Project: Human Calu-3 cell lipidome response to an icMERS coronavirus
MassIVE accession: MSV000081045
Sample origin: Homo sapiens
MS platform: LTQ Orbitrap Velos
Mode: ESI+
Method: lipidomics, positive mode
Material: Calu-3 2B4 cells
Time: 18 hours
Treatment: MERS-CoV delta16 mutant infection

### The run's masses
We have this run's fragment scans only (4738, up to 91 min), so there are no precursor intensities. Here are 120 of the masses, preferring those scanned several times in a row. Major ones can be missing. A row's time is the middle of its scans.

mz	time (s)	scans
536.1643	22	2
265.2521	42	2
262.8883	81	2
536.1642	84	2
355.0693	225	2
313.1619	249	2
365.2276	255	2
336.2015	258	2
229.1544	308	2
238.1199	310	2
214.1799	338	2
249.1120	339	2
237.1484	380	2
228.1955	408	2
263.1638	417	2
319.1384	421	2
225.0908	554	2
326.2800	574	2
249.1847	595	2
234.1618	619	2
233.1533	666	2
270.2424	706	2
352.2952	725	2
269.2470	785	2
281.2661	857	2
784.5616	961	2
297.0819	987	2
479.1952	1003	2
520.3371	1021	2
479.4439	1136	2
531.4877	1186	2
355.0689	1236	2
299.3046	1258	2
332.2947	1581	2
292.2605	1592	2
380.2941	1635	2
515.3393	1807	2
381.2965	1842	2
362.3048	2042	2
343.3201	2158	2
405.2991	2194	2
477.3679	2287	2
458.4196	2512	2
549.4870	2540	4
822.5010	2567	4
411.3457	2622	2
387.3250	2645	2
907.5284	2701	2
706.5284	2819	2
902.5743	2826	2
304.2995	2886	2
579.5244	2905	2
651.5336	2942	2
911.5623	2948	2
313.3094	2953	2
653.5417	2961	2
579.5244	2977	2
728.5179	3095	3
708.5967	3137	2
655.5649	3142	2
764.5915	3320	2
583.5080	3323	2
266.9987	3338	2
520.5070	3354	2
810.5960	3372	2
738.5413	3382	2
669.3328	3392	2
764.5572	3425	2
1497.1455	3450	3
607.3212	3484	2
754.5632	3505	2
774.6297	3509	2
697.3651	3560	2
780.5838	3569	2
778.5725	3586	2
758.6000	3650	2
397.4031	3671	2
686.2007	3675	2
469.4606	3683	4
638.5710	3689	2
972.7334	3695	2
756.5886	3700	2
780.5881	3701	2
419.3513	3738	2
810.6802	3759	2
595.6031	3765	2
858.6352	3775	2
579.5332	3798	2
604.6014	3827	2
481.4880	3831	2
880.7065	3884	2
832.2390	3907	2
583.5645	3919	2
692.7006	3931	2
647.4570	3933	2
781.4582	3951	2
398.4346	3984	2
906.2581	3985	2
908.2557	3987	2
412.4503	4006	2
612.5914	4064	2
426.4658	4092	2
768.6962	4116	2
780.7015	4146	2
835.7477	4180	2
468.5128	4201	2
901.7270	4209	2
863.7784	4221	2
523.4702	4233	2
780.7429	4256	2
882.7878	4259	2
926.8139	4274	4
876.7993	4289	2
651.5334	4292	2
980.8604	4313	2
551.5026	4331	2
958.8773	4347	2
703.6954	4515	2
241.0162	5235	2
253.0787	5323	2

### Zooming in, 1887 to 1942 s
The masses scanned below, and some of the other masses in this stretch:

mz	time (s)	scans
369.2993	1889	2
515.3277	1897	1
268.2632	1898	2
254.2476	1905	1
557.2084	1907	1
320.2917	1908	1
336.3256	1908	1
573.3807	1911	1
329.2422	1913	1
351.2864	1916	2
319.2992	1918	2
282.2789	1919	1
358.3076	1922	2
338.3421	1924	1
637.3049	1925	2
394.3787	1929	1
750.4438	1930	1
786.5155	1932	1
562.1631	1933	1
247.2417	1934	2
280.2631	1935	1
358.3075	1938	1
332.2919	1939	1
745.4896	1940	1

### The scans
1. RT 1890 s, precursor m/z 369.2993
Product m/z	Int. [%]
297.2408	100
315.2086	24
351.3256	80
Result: Ion formula probably C22H41O4+. A better scan would help confirm this. Some main peaks are unassigned, so the spectrum may be mixed.

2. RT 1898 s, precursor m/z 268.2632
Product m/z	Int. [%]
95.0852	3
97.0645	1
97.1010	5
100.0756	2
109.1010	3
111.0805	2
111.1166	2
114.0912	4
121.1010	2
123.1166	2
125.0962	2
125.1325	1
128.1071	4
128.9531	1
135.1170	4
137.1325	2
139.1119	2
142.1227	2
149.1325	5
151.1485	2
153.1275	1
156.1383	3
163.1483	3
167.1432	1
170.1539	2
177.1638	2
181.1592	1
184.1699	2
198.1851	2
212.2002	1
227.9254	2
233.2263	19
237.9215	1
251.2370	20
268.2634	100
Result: Ion formula C17H34NO+; adduct and structure open.
Annotated peaks:
m/z 95.0852 C7H11+
m/z 97.0645 C6H9O+
m/z 97.1010 C7H13+
m/z 100.0756 C5H10NO+
m/z 109.1010 C8H13+
m/z 111.0805 C7H11O+
m/z 111.1166 C8H15+
m/z 114.0912 C6H12NO+
m/z 121.1010 C9H13+
m/z 123.1166 C9H15+
m/z 125.0962 C8H13O+
m/z 125.1325 C9H17+
m/z 128.1071 C7H14NO+
m/z 135.1170 C10H15+
m/z 137.1325 C10H17+
m/z 139.1119 C9H15O+
m/z 142.1227 C8H16NO+
m/z 151.1485 C11H19+
m/z 153.1275 C10H17O+
m/z 156.1383 C9H18NO+
m/z 167.1432 C11H19O+
m/z 170.1539 C10H20NO+ (C7H14 lost)
m/z 181.1592 C12H21O+ (C5H13N lost)
m/z 184.1699 C11H22NO+ (C6H12 lost)
m/z 198.1851 C12H24NO+ (C5H10 lost)
m/z 212.2002 C13H26NO+ (C4H8 lost)
m/z 233.2263 C17H29+ (H2O + NH3 lost)
m/z 251.2370 C17H31O+ (NH3 lost)
m/z 268.2634 C17H34NO+ precursor

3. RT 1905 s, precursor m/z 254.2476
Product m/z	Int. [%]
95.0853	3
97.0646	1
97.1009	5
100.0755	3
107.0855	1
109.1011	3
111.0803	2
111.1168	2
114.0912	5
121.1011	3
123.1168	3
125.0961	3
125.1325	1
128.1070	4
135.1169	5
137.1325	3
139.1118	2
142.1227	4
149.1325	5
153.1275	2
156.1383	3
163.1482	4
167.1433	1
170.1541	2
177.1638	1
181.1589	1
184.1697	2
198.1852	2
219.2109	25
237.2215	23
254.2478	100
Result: Likely formula C16H31NO ([M+H]+, ion C16H32NO+). Class: Fatty Acyls.
Annotated peaks:
m/z 95.0853 C7H11+
m/z 97.0646 C6H9O+
m/z 97.1009 C7H13+
m/z 100.0755 C5H10NO+
m/z 107.0855 C8H11+
m/z 109.1011 C8H13+
m/z 111.0803 C7H11O+
m/z 111.1168 C8H15+
m/z 114.0912 C6H12NO+
m/z 121.1011 C9H13+
m/z 123.1168 C9H15+
m/z 125.0961 C8H13O+
m/z 125.1325 C9H17+
m/z 128.1070 C7H14NO+
m/z 135.1169 C10H15+
m/z 137.1325 C10H17+
m/z 139.1118 C9H15O+
m/z 142.1227 C8H16NO+
m/z 153.1275 C10H17O+
m/z 156.1383 C9H18NO+ (C7H14 lost)
m/z 167.1433 C11H19O+ (C5H13N lost)
m/z 170.1541 C10H20NO+ (C6H12 lost)
m/z 177.1638 C13H21+
m/z 181.1589 C12H21O+ (C4H11N lost)
m/z 184.1697 C11H22NO+ (C5H10 lost)
m/z 198.1852 C12H24NO+ (C4H8 lost)
m/z 219.2109 C16H27+ (H2O + NH3 lost)
m/z 237.2215 C16H29O+ (NH3 lost)
m/z 254.2478 C16H32NO+ precursor

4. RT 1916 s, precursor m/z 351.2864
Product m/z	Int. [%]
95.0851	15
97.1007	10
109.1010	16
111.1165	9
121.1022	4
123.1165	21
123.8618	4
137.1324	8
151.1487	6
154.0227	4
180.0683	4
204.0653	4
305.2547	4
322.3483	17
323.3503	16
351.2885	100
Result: Ion formula C20H40NaO3+; adduct and structure open. This ion alone may not settle the call.
Annotated peaks:
m/z 95.0851 C7H11+
m/z 97.1007 C7H13+
m/z 109.1010 C8H13+
m/z 111.1165 C8H15+
m/z 123.1165 C9H15+
m/z 137.1324 C10H17+
m/z 151.1487 C11H19+
m/z 351.2885 C20H40NaO3+ precursor

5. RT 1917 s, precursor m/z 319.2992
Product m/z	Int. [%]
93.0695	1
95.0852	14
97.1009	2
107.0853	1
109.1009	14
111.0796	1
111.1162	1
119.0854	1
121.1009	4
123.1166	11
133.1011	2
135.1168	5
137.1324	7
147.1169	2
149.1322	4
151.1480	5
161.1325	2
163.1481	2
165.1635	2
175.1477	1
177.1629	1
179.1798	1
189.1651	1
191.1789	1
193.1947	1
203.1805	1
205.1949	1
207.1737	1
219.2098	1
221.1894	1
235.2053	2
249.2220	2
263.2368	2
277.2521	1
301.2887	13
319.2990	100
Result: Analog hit: FA 18:2 | [M+H-H2O]+ | delta +56.0626 | +C4H8. That gives C22H39O+. Most simply C4H8 more (longer chain), position undetermined. Treat the relationship as a lead only.
Annotated peaks:
m/z 93.0695 C7H9+
m/z 95.0852 C7H11+
m/z 97.1009 C7H13+
m/z 107.0853 C8H11+
m/z 109.1009 C8H13+
m/z 111.1162 C8H15+
m/z 119.0854 C9H11+
m/z 121.1009 C9H13+
m/z 123.1166 C9H15+
m/z 133.1011 C10H13+
m/z 135.1168 C10H15+
m/z 137.1324 C10H17+
m/z 147.1169 C11H15+
m/z 149.1322 C11H17+
m/z 151.1480 C11H19+
m/z 161.1325 C12H17+
m/z 163.1481 C12H19+
m/z 165.1635 C12H21+
m/z 175.1477 C13H19+
m/z 177.1629 C13H21+
m/z 179.1798 C13H23+
m/z 191.1789 C14H23+
m/z 193.1947 C14H25+
m/z 205.1949 C15H25+
m/z 207.1737 C14H23O+
m/z 219.2098 C16H27+
m/z 235.2053 C16H27O+ (C6H12 lost)
m/z 263.2368 C18H31O+ (C4H8 lost)
m/z 301.2887 C22H37+ (H2O lost)
m/z 319.2990 C22H39O+ precursor

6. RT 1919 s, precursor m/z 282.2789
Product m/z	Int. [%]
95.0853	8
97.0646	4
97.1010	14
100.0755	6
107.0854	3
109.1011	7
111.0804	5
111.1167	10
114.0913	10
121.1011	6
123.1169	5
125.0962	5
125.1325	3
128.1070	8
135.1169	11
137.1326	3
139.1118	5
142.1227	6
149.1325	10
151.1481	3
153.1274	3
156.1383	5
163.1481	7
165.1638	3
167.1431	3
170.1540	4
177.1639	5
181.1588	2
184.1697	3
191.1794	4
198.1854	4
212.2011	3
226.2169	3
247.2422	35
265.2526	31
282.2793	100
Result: FA 18:1 amide, C18H35NO, [M+H]+ (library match). The chain is known only by its carbons and double bonds. Compound class: fatty acid amide.
Annotated peaks:
m/z 95.0853 C7H11+
m/z 97.0646 C6H9O+
m/z 97.1010 C7H13+
m/z 100.0755 C5H10NO+
m/z 107.0854 C8H11+
m/z 109.1011 C8H13+
m/z 111.0804 C7H11O+
m/z 111.1167 C8H15+
m/z 114.0913 C6H12NO+
m/z 121.1011 C9H13+
m/z 123.1169 C9H15+
m/z 125.0962 C8H13O+
m/z 125.1325 C9H17+
m/z 128.1070 C7H14NO+
m/z 135.1169 C10H15+
m/z 137.1326 C10H17+
m/z 139.1118 C9H15O+
m/z 142.1227 C8H16NO+
m/z 149.1325 C11H17+
m/z 151.1481 C11H19+
m/z 153.1274 C10H17O+
m/z 156.1383 C9H18NO+
m/z 165.1638 C12H21+
m/z 167.1431 C11H19O+
m/z 170.1540 C10H20NO+
m/z 181.1588 C12H21O+
m/z 184.1697 C11H22NO+ (C7H14 lost)
m/z 198.1854 C12H24NO+ (C6H12 lost)
m/z 212.2011 C13H26NO+ (C5H10 lost)
m/z 226.2169 C14H28NO+ (C4H8 lost)
m/z 247.2422 C18H31+ (H2O + NH3 lost)
m/z 265.2526 C18H33O+ (NH3 lost)
m/z 282.2793 C18H36NO+ precursor

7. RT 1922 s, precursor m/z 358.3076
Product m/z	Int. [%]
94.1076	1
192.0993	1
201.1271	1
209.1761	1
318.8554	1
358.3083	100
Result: Ion formula C22H41NNaO+; adduct and structure open. This ion alone may not settle the call.

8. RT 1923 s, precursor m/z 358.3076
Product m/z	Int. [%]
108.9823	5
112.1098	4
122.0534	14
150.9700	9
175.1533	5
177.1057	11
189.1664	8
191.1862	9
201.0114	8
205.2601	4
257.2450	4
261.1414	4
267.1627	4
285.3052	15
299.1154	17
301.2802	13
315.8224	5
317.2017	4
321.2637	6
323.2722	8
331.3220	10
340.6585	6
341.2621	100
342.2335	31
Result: Ion formula probably C22H41NNaO+. This ion alone may not settle the call. Some main peaks are unassigned, so the spectrum may be mixed.

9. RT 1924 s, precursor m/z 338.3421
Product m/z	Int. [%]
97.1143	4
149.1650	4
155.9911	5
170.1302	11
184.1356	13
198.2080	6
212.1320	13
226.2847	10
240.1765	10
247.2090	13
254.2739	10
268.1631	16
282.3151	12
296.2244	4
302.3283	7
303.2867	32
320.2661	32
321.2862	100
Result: Ion formula probably C22H44NO+. A better scan would help confirm this. Some main peaks are unassigned, so the spectrum may be mixed.

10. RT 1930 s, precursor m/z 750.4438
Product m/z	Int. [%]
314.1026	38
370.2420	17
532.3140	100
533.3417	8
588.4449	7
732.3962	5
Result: Likely formula C44H61N3O6 ([M+Na]+, ion C44H61N3NaO6+). A better scan would help confirm this.
Ranked candidates for C44H61N3O6 [M+Na]+:
CC(C)(C)c1cc(Cn2c(=O)n(Cc3cc(C(C)(C)C)c(O)c(C(C)(C)C)c3)c(=O)n(Cc3cc(C(C)(C)C)c(O)c(C(C)(C)C)c3)c2=O)ccc1O: 0.17
something else: 0.83
Annotated peaks:
m/z 314.1026 C17H16NO5+
m/z 532.3140 C30H43N3NaO4+
m/z 533.3417 C38H45O2+

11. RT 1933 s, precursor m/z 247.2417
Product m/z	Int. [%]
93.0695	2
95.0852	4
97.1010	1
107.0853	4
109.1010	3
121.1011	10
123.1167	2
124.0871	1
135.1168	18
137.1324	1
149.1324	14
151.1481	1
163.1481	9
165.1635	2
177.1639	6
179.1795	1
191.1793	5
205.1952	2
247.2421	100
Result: Ion formula C18H31+; adduct and structure open.
Annotated peaks:
m/z 93.0695 C7H9+
m/z 95.0852 C7H11+
m/z 97.1010 C7H13+
m/z 107.0853 C8H11+
m/z 109.1010 C8H13+
m/z 121.1011 C9H13+
m/z 123.1167 C9H15+
m/z 135.1168 C10H15+
m/z 137.1324 C10H17+
m/z 149.1324 C11H17+ (C7H14 lost)
m/z 151.1481 C11H19+ (C7H12 lost)
m/z 163.1481 C12H19+ (C6H12 lost)
m/z 165.1635 C12H21+ (C6H10 lost)
m/z 177.1639 C13H21+ (C5H10 lost)
m/z 179.1795 C13H23+ (C5H8 lost)
m/z 191.1793 C14H23+ (C4H8 lost)
m/z 205.1952 C15H25+ (C3H6 lost)
m/z 247.2421 C18H31+ precursor

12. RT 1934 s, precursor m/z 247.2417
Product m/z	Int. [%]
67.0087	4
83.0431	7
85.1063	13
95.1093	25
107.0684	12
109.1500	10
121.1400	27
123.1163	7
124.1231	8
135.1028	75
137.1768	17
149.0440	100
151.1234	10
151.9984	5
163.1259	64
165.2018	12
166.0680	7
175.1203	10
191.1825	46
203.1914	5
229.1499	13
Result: Ion formula C18H31+; adduct and structure open. A better scan would help confirm this. Some main peaks are unassigned, so the spectrum may be mixed.

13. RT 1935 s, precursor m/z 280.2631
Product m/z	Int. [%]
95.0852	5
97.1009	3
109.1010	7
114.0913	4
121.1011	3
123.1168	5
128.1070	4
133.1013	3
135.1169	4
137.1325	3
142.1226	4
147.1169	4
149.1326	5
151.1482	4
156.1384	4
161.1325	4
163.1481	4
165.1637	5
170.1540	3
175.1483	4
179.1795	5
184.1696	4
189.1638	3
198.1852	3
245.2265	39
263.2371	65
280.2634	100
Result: Ion formula C18H34NO+; adduct and structure open. Class: Fatty Acyls.
Annotated peaks:
m/z 95.0852 C7H11+
m/z 97.1009 C7H13+
m/z 109.1010 C8H13+
m/z 114.0913 C6H12NO+
m/z 121.1011 C9H13+
m/z 123.1168 C9H15+
m/z 128.1070 C7H14NO+
m/z 133.1013 C10H13+
m/z 135.1169 C10H15+
m/z 137.1325 C10H17+
m/z 142.1226 C8H16NO+
m/z 147.1169 C11H15+
m/z 149.1326 C11H17+
m/z 151.1482 C11H19+
m/z 156.1384 C9H18NO+
m/z 163.1481 C12H19+
m/z 165.1637 C12H21+
m/z 170.1540 C10H20NO+
m/z 179.1795 C13H23+
m/z 184.1696 C11H22NO+ (C7H12 lost)
m/z 198.1852 C12H24NO+ (C6H10 lost)
m/z 245.2265 C18H29+ (H2O + NH3 lost)
m/z 263.2371 C18H31O+ (NH3 lost)
m/z 280.2634 C18H34NO+ precursor

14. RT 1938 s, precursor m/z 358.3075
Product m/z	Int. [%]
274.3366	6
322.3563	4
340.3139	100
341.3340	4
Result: Ion formula C22H41NNaO+; adduct and structure open. This ion alone may not settle the call. Some main peaks are unassigned, so the spectrum may be mixed.

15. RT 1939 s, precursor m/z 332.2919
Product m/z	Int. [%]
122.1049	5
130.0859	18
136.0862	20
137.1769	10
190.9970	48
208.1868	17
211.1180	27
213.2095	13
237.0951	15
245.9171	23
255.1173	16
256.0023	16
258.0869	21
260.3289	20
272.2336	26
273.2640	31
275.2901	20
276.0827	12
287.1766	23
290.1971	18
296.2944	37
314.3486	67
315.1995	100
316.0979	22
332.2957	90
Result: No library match. No formula scored well. Small ions: 130.0859 C6H12NO2+.

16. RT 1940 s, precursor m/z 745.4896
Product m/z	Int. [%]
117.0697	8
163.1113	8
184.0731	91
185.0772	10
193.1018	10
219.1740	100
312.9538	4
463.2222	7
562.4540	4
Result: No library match. Ranked ion formulas (unconfirmed): C42H70N2O7P+ 0.23. Small ions: 117.0697 C9H9+.

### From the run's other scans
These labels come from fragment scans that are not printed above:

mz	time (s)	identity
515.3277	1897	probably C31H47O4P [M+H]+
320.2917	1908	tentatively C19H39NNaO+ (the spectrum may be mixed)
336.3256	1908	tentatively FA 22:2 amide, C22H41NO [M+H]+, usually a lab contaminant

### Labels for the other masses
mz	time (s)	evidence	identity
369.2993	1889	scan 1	tentatively C22H41O4+ (the spectrum may be mixed)
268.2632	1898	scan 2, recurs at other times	C17H34NO+ (perhaps background, or a peak's tail)
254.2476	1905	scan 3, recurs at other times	probably C16H31NO [M+H]+ (perhaps background, or a peak's tail)
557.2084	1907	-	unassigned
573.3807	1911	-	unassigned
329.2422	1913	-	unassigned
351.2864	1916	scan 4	probably C20H40NaO3+
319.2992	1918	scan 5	C22H39O+
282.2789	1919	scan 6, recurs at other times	putatively FA 18:1 amide, C18H35NO [M+H]+, usually a lab contaminant (perhaps background, or a peak's tail)
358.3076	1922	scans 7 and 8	probably C22H41NNaO+
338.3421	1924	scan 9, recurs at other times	tentatively C22H44NO+ (the spectrum may be mixed) (perhaps background, or a peak's tail)
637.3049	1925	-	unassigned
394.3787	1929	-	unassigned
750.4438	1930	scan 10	probably C44H61N3O6 [M+Na]+
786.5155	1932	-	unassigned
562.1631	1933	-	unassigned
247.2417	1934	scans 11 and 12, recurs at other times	C18H31+ (perhaps background, or a peak's tail)
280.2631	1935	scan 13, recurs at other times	C18H34NO+ (perhaps background, or a peak's tail)
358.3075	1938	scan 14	probably C22H41NNaO+ (the spectrum may be mixed)
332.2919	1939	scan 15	unassigned
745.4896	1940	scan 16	unassigned